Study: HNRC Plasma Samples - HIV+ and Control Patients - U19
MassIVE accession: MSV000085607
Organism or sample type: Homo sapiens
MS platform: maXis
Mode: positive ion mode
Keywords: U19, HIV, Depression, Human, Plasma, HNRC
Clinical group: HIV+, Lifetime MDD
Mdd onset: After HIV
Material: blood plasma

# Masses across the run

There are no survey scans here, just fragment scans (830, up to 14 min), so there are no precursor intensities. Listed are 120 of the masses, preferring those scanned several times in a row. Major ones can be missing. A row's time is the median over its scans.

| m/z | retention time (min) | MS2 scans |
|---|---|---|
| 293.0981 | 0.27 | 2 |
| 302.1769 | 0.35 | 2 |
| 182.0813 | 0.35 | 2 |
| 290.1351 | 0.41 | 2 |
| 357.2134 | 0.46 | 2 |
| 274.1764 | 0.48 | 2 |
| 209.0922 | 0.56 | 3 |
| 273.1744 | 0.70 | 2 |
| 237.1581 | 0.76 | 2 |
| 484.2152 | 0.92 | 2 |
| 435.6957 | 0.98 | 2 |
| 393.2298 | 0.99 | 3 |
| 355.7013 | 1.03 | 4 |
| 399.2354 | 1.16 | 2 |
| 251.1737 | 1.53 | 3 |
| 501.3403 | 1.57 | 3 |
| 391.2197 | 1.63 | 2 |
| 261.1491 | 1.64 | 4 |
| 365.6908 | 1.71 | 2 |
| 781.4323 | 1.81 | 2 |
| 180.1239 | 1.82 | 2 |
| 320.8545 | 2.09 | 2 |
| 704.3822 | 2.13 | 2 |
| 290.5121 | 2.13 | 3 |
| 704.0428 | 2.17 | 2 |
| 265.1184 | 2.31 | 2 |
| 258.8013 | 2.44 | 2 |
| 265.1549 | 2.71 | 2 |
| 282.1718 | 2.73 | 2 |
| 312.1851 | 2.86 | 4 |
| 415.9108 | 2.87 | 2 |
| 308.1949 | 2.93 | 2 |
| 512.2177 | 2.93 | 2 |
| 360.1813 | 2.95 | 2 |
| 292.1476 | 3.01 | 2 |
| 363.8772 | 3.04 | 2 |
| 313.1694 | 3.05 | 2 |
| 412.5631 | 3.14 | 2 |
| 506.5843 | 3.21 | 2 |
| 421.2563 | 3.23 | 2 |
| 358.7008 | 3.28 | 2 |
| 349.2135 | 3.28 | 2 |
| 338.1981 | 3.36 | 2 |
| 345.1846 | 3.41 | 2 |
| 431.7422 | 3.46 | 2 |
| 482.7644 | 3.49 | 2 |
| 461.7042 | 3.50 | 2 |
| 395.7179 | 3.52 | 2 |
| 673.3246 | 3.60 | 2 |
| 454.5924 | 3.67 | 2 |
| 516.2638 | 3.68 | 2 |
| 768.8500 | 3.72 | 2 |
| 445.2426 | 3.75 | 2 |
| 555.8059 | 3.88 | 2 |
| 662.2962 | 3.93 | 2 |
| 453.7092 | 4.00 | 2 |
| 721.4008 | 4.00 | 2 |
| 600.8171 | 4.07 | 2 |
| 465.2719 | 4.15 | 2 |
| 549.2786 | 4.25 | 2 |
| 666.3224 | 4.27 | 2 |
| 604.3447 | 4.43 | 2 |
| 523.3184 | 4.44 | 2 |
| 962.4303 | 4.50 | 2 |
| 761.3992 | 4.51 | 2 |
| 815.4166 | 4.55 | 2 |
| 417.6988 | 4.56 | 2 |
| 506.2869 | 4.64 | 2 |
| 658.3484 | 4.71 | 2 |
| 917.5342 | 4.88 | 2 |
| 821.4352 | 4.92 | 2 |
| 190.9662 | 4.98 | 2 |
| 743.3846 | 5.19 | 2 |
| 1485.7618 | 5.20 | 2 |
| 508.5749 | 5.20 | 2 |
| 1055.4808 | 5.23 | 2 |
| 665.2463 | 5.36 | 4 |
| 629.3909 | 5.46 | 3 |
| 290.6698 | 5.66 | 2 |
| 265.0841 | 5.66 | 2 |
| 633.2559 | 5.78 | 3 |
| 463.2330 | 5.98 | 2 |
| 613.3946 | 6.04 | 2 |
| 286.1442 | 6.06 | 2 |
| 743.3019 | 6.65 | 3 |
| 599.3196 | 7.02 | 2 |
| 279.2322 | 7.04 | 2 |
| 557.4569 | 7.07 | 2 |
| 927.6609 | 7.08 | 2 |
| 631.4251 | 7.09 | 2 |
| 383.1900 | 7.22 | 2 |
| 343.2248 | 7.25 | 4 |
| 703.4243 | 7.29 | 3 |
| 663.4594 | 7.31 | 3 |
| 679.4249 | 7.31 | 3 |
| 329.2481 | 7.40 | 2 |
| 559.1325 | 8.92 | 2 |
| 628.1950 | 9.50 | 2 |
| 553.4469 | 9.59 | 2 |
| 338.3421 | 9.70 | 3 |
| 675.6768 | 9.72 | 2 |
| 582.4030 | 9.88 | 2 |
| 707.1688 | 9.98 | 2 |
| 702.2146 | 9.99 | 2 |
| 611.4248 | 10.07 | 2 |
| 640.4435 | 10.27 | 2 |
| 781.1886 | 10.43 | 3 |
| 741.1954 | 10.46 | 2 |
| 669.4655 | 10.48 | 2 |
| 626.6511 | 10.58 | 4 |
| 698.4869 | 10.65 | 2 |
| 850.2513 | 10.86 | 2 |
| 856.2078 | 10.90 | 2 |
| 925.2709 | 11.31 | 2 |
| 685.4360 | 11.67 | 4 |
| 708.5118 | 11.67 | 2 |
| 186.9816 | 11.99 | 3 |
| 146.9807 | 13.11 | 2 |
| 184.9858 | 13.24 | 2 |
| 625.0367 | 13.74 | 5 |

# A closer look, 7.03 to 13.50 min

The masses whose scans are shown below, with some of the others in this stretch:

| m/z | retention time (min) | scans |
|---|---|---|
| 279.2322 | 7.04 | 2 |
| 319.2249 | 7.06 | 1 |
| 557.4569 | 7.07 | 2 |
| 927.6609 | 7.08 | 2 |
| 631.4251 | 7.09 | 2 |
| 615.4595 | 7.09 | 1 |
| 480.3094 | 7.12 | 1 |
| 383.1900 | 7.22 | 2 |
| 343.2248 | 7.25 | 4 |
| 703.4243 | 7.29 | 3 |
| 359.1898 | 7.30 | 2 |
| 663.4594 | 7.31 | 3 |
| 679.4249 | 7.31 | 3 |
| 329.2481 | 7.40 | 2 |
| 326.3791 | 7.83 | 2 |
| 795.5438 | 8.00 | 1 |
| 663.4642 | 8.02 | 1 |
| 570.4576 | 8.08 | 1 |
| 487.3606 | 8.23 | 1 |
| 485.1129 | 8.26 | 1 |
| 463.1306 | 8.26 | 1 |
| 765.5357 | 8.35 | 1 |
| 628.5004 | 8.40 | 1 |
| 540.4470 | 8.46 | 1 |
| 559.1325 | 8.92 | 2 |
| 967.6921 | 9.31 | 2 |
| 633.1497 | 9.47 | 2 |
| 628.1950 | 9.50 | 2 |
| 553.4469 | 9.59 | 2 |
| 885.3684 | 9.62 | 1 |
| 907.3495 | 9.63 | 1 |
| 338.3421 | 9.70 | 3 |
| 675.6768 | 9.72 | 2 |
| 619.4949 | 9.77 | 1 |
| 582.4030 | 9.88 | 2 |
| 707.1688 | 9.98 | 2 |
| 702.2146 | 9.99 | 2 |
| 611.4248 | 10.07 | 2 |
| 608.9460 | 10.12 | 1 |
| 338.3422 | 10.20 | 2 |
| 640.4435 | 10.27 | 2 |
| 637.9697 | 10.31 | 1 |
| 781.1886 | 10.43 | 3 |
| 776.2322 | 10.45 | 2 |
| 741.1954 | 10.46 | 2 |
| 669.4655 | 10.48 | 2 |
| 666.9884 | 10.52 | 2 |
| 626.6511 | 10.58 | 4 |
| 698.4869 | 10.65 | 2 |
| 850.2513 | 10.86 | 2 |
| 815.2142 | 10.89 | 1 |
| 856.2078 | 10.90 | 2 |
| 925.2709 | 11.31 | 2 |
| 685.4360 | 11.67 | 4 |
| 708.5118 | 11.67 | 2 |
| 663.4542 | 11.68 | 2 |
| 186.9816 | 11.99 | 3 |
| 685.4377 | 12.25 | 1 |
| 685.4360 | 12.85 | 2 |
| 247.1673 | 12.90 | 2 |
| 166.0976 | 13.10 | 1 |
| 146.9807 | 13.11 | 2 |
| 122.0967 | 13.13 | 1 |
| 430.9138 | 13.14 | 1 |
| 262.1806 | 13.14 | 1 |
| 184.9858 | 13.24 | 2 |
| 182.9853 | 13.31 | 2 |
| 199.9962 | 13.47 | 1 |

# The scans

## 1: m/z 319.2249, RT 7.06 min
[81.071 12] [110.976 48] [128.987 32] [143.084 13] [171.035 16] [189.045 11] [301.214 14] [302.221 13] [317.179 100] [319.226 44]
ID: Precursor loses H2O to 301.214.

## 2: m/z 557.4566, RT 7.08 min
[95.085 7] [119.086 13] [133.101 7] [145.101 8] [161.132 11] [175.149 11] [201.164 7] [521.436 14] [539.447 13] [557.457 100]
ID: Best ion formula, uncertain: C36H61O4+.
Peaks: 557.457 = C36H61O4+ precursor; 539.447 = C36H59O3+ loss of H2O; 521.436 = C36H57O2+ loss of 2 H2O; 201.164 = C15H21+; 175.149 = C13H19+; 161.132 = C12H17+; 145.101 = C11H13+; 133.101 = C10H13+; 119.086 = C9H11+; 95.085 = C7H11+

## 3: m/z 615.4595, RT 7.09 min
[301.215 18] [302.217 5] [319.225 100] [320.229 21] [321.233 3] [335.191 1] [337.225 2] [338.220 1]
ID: Ion formula C36H64NaO6+; adduct and structure open. Likely class: Fatty Acyls.
Peaks: 319.225 = C18H32NaO3+

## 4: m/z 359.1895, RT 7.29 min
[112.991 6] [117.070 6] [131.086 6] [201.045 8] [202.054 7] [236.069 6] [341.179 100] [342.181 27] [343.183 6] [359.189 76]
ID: Precursor loses H2O to 341.179. Fragments with one fitting formula: 117.070 C9H9+.

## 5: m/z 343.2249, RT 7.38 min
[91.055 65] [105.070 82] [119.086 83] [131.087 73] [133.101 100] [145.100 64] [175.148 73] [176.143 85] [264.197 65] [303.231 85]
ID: Fragments with one fitting formula: 133.101 C10H13+, 119.086 C9H11+, 105.070 C8H9+, 91.055 C7H7+.

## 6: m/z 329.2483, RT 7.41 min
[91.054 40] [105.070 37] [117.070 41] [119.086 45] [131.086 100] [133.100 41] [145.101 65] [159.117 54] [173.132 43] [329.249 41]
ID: Probably FA 22:6, C22H32O2, as [M+H]+.
Peaks: 329.249 = C22H33O2+ precursor; 173.132 = C13H17+; 159.117 = C12H15+; 145.101 = C11H13+; 131.086 = C10H11+; 119.086 = C9H11+; 117.070 = C9H9+; 105.070 = C8H9+; 91.054 = C7H7+

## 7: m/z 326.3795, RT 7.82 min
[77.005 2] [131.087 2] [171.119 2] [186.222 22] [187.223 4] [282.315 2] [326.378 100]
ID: [M]+ of C22H48N; a weak lead is Didecyl-dimethylammonium, CCCCCCCCCC[N+](C)(C)CCCCCCCCCC or something close to it.
Peaks: 326.378 = C22H48N+ precursor; 282.315 = C19H40N+ loss of C3H8; 186.222 = C12H28N+

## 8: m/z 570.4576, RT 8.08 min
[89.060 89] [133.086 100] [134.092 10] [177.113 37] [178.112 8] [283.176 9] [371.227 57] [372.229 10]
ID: C29H64NO9+; most likely C29H60O9 as [M+NH4]+. No structure assigned. Likely class: Organooxygen compounds.
Structure candidates for C29H60O9 [M+NH4]+, most likely first: CCCCCCCCCCCC(C)OCCOCCOCCOCCOCCOCCOCCOCCO 0.26; CCCCCCCCCCCCCOCCOCCOCCOCCOCCOCCOCCOCCO 0.14; CCCCCCCCCCC(CC)OCCOCCOCCOCCOCCOCCOCCOCCO (in silico) 0.04; CCCCCCC(CCCCCC)OCCOCCOCCOCCOCCOCCOCCOCCO (in silico) 0.03; not listed 0.53
Peaks: 371.227 = C16H35O9+; 283.176 = C12H27O7+; 177.113 = C8H17O4+; 133.086 = C6H13O3+; 89.060 = C4H9O2+

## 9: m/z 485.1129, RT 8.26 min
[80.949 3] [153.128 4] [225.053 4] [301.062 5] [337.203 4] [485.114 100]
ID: Ion formula C23H21F3N2NaO3S+; adduct and structure open. This ion alone may not settle the call.
Peaks: 485.114 = C23H21F3N2NaO3S+ precursor; 153.128 = C10H17O+

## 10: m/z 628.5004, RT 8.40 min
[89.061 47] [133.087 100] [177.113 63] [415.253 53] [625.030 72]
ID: C32H70NO10+; most likely C32H66O10 as [M+NH4]+. No structure assigned.

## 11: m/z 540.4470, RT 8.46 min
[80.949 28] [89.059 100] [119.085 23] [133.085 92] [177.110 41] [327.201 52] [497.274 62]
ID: C28H62NO8+; most likely C28H58O8 as [M+NH4]+. No structure assigned. A better scan would help confirm this.
Structure candidates for C28H58O8 [M+NH4]+, most likely first: CCCCCCCCCCCCCCOCCOCCOCCOCCOCCOCCOCCO 0.37; not listed 0.63
Peaks: 327.201 = C14H31O8+; 119.085 = C9H11+

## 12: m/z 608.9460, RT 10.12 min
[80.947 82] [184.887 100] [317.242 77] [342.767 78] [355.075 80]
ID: Likely inorganic or metal-containing ion.

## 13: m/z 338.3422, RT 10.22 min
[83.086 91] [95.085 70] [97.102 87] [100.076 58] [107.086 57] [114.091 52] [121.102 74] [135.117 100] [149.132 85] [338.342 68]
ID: C22H44NO+; most likely C22H43NO as [M+H]+. No structure assigned. Likely class: Fatty Acyls.
Peaks: 338.342 = C22H44NO+ precursor; 149.132 = C11H17+; 135.117 = C10H15+; 121.102 = C9H13+; 114.091 = C6H12NO+; 107.086 = C8H11+; 100.076 = C5H10NO+; 97.102 = C7H13+; 95.085 = C7H11+; 83.086 = C6H11+

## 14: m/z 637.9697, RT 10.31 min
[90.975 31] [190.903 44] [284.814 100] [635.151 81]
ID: Likely inorganic or metal-containing ion.

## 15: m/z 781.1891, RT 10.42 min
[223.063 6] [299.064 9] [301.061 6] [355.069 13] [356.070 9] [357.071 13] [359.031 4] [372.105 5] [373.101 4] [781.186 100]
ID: Likely siloxane background ion. A better scan would help confirm this.

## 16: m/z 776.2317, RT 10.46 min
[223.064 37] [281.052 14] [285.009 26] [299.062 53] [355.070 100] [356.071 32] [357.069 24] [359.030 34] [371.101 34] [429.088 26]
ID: No annotation.

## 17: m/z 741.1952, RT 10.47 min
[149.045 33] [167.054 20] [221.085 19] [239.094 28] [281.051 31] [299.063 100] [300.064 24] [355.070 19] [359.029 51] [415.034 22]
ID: Fragments with one fitting formula: 149.045 C5H9O5+.

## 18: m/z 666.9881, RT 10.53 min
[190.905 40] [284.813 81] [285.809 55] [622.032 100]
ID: Likely inorganic or metal-containing ion.

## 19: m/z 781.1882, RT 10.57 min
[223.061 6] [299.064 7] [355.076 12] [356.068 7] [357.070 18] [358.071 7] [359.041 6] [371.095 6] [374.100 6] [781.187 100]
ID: Likely siloxane background ion. A better scan would help confirm this.

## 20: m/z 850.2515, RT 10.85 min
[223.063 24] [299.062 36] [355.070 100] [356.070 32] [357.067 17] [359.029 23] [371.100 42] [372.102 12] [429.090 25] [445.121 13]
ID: Likely siloxane background ion.

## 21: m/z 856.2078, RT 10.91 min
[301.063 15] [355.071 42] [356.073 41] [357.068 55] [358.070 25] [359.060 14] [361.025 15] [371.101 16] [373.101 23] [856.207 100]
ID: No confident match or formula.

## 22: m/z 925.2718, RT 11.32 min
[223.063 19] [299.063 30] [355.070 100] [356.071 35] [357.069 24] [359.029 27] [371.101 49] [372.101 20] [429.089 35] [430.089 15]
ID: Likely siloxane background ion.

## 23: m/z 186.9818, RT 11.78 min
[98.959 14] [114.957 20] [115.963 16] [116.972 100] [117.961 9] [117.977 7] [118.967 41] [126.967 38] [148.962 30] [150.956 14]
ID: Likely inorganic or metal-containing ion.

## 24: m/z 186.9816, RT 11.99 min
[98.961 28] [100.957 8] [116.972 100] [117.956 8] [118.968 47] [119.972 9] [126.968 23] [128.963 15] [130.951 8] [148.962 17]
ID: Likely inorganic or metal-containing ion.

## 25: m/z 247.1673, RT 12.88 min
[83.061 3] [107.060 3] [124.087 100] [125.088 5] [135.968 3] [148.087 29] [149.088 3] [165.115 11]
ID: Best ion formula, uncertain: C12H19N6+.
Peaks: 148.087 = C8H10N3+ loss of C4H9N3; 124.087 = C6H10N3+

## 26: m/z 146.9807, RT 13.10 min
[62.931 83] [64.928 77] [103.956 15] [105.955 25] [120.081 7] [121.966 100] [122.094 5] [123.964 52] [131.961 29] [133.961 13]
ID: Likely inorganic or metal-containing ion.

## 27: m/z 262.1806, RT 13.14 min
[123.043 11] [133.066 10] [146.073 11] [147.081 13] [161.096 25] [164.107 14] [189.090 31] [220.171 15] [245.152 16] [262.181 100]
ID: Ion formula C16H24NO2+; adduct and structure open.
Peaks: 262.181 = C16H24NO2+ precursor; 220.171 = C14H22NO+ loss of C2H2O; 189.090 = C12H13O2+ loss of C4H11N; 164.107 = C10H14NO+ loss of C6H10O; 161.096 = C11H13O+; 147.081 = C10H11O+; 146.073 = C10H10O+•

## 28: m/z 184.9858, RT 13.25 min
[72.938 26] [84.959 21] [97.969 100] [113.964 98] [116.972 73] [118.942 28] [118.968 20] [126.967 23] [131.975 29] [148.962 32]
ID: Likely inorganic or metal-containing ion.

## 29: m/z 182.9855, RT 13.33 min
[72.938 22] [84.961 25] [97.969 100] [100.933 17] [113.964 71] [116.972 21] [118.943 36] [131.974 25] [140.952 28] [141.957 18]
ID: Likely inorganic or metal-containing ion.

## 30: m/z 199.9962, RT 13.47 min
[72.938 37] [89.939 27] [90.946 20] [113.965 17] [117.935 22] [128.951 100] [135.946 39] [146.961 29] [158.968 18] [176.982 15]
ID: Likely inorganic or metal-containing ion.

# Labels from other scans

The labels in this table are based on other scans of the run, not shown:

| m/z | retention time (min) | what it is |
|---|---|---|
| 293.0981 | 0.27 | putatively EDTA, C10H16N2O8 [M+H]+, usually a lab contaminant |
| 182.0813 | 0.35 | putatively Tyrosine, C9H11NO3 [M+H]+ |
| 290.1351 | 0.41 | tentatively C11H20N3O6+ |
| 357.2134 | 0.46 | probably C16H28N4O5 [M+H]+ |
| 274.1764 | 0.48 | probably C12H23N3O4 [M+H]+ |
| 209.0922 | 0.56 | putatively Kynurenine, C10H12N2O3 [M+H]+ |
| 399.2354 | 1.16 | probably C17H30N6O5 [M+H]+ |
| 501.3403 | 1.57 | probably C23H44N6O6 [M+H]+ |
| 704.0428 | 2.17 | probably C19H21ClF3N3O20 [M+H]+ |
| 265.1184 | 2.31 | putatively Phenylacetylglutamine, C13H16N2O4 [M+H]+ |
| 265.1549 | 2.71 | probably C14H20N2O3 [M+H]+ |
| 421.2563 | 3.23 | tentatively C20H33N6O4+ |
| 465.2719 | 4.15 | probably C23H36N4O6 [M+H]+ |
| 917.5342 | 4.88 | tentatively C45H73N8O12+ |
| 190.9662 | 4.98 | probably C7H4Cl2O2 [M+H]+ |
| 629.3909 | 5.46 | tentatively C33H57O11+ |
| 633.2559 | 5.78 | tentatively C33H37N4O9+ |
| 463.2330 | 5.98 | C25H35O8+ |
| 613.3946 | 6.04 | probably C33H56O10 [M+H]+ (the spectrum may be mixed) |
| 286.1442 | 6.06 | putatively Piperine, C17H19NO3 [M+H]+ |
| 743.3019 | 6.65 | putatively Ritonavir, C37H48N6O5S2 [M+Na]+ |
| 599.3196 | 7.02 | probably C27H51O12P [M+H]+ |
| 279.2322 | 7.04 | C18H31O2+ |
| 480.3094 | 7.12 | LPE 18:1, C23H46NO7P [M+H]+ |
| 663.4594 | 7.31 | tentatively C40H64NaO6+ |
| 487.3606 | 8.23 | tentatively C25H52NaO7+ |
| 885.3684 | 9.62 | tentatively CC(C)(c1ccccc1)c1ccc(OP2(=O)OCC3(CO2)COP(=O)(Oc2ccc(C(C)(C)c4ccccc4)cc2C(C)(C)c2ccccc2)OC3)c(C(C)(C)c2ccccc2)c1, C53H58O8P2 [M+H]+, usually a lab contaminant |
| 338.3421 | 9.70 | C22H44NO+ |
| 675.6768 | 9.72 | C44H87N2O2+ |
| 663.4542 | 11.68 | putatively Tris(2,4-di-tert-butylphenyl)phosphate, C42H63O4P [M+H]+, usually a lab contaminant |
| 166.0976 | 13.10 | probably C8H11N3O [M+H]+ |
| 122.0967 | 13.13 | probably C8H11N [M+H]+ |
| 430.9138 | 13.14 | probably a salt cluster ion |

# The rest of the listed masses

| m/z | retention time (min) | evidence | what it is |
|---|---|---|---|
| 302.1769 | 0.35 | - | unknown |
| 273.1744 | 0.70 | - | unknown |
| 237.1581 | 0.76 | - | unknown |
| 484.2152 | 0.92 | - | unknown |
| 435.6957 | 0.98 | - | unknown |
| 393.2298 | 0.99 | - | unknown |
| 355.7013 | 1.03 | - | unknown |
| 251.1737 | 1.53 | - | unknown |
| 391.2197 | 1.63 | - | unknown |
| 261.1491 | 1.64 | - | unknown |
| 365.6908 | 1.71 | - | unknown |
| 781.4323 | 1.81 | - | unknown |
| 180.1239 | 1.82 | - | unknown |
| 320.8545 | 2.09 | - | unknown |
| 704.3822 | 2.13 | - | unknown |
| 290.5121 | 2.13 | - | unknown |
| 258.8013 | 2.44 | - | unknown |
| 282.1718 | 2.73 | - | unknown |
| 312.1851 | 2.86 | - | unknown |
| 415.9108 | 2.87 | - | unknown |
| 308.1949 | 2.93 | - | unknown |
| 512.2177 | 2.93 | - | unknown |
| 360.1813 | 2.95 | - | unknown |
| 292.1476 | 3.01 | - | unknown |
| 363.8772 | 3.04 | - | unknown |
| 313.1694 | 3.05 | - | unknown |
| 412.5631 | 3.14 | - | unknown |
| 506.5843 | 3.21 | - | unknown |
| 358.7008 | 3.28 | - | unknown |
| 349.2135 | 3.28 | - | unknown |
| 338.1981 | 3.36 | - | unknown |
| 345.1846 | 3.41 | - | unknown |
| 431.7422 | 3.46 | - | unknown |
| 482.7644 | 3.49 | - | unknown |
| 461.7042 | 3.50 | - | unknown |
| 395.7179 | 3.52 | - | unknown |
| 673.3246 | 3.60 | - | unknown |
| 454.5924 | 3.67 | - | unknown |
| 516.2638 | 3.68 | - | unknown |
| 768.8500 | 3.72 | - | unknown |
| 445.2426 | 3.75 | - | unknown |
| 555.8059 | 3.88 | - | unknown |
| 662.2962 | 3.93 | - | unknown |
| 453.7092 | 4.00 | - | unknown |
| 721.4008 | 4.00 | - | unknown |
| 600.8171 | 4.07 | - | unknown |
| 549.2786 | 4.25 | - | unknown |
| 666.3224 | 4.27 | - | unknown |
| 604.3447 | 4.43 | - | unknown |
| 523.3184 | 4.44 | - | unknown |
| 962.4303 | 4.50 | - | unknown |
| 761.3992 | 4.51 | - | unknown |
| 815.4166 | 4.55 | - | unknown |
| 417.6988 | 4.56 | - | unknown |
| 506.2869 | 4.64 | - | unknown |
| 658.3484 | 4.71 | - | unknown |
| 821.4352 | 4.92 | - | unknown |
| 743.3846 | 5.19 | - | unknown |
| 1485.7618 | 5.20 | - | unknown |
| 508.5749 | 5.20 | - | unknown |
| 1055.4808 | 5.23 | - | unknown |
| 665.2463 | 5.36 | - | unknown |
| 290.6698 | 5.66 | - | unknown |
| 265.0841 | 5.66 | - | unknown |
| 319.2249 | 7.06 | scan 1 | unknown |
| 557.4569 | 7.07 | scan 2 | tentatively C36H61O4+ |
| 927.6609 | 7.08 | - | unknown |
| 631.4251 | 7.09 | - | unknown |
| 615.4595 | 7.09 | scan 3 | C36H64NaO6+ |
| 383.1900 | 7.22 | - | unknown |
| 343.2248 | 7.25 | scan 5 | unknown |
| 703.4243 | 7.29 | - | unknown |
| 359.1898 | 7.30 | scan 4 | unknown |
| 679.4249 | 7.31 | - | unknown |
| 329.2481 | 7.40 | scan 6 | likely FA 22:6, C22H32O2 [M+H]+ |
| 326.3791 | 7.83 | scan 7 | tentatively Didecyl-dimethylammonium or an isomer, C22H48N [M]+, usually a lab contaminant |
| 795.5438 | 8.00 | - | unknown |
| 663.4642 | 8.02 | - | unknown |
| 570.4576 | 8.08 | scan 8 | probably C29H60O9 [M+NH4]+ |
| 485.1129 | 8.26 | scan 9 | probably C23H21F3N2NaO3S+ |
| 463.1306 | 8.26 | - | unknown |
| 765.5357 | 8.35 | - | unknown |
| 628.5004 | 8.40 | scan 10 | probably C32H66O10 [M+NH4]+ |
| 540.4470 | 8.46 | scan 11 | probably C28H58O8 [M+NH4]+ |
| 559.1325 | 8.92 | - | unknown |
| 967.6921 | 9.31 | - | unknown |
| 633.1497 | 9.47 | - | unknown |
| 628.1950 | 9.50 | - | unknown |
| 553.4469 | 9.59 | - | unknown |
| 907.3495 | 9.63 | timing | probably [M+Na]+ of the molecule that gives 885.3684 (C53H58O8P2), usually a lab contaminant |
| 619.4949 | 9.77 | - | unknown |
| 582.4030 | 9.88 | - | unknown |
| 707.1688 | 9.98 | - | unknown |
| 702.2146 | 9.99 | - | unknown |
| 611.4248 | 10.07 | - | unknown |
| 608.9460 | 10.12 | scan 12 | probably an inorganic or metal-containing ion |
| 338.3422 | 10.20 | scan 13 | probably C22H43NO [M+H]+ |
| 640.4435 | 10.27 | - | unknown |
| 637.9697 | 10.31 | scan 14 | probably an inorganic or metal-containing ion |
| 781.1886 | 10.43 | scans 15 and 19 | probably a siloxane background ion |
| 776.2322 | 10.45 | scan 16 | unknown |
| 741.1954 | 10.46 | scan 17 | unknown |
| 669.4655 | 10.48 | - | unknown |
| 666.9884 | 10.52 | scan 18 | probably an inorganic or metal-containing ion |
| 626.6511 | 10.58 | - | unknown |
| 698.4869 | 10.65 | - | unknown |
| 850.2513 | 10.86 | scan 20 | probably a siloxane background ion |
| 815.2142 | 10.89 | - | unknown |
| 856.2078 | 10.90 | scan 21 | unknown |
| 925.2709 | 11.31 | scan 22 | probably a siloxane background ion |
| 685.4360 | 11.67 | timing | probably [M+Na]+ of the molecule that gives 663.4542 (putatively Tris(2,4-di-tert-butylphenyl)phosphate), usually a lab contaminant |
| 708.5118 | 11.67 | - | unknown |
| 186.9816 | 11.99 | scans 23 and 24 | probably an inorganic or metal-containing ion |
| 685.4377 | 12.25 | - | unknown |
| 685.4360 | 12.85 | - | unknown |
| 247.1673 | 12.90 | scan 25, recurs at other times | tentatively C12H19N6+ (perhaps background, or a peak's tail) |
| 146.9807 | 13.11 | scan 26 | probably an inorganic or metal-containing ion |
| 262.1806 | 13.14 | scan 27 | C16H24NO2+ |
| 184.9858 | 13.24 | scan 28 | probably an inorganic or metal-containing ion |
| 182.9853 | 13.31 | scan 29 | probably an inorganic or metal-containing ion |
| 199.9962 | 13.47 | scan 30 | probably an inorganic or metal-containing ion |
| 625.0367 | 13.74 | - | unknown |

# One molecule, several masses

- At 9.62 min, 2 masses probably come from one molecule, tentatively CC(C)(c1ccccc1)c1ccc(OP2(=O)OCC3(CO2)COP(=O)(Oc2ccc(C(C)(C)c4ccccc4)cc2C(C)(C)c2ccccc2)OC3)c(C(C)(C)c2ccccc2)c1 (C53H58O8P2), usually a lab contaminant: 885.3684 [M+H]+ and 907.3495 [M+Na]+.
- At 11.68 min, 2 masses probably come from one molecule, putatively Tris(2,4-di-tert-butylphenyl)phosphate (C42H63O4P), usually a lab contaminant: 663.4542 [M+H]+ and 685.4360 [M+Na]+.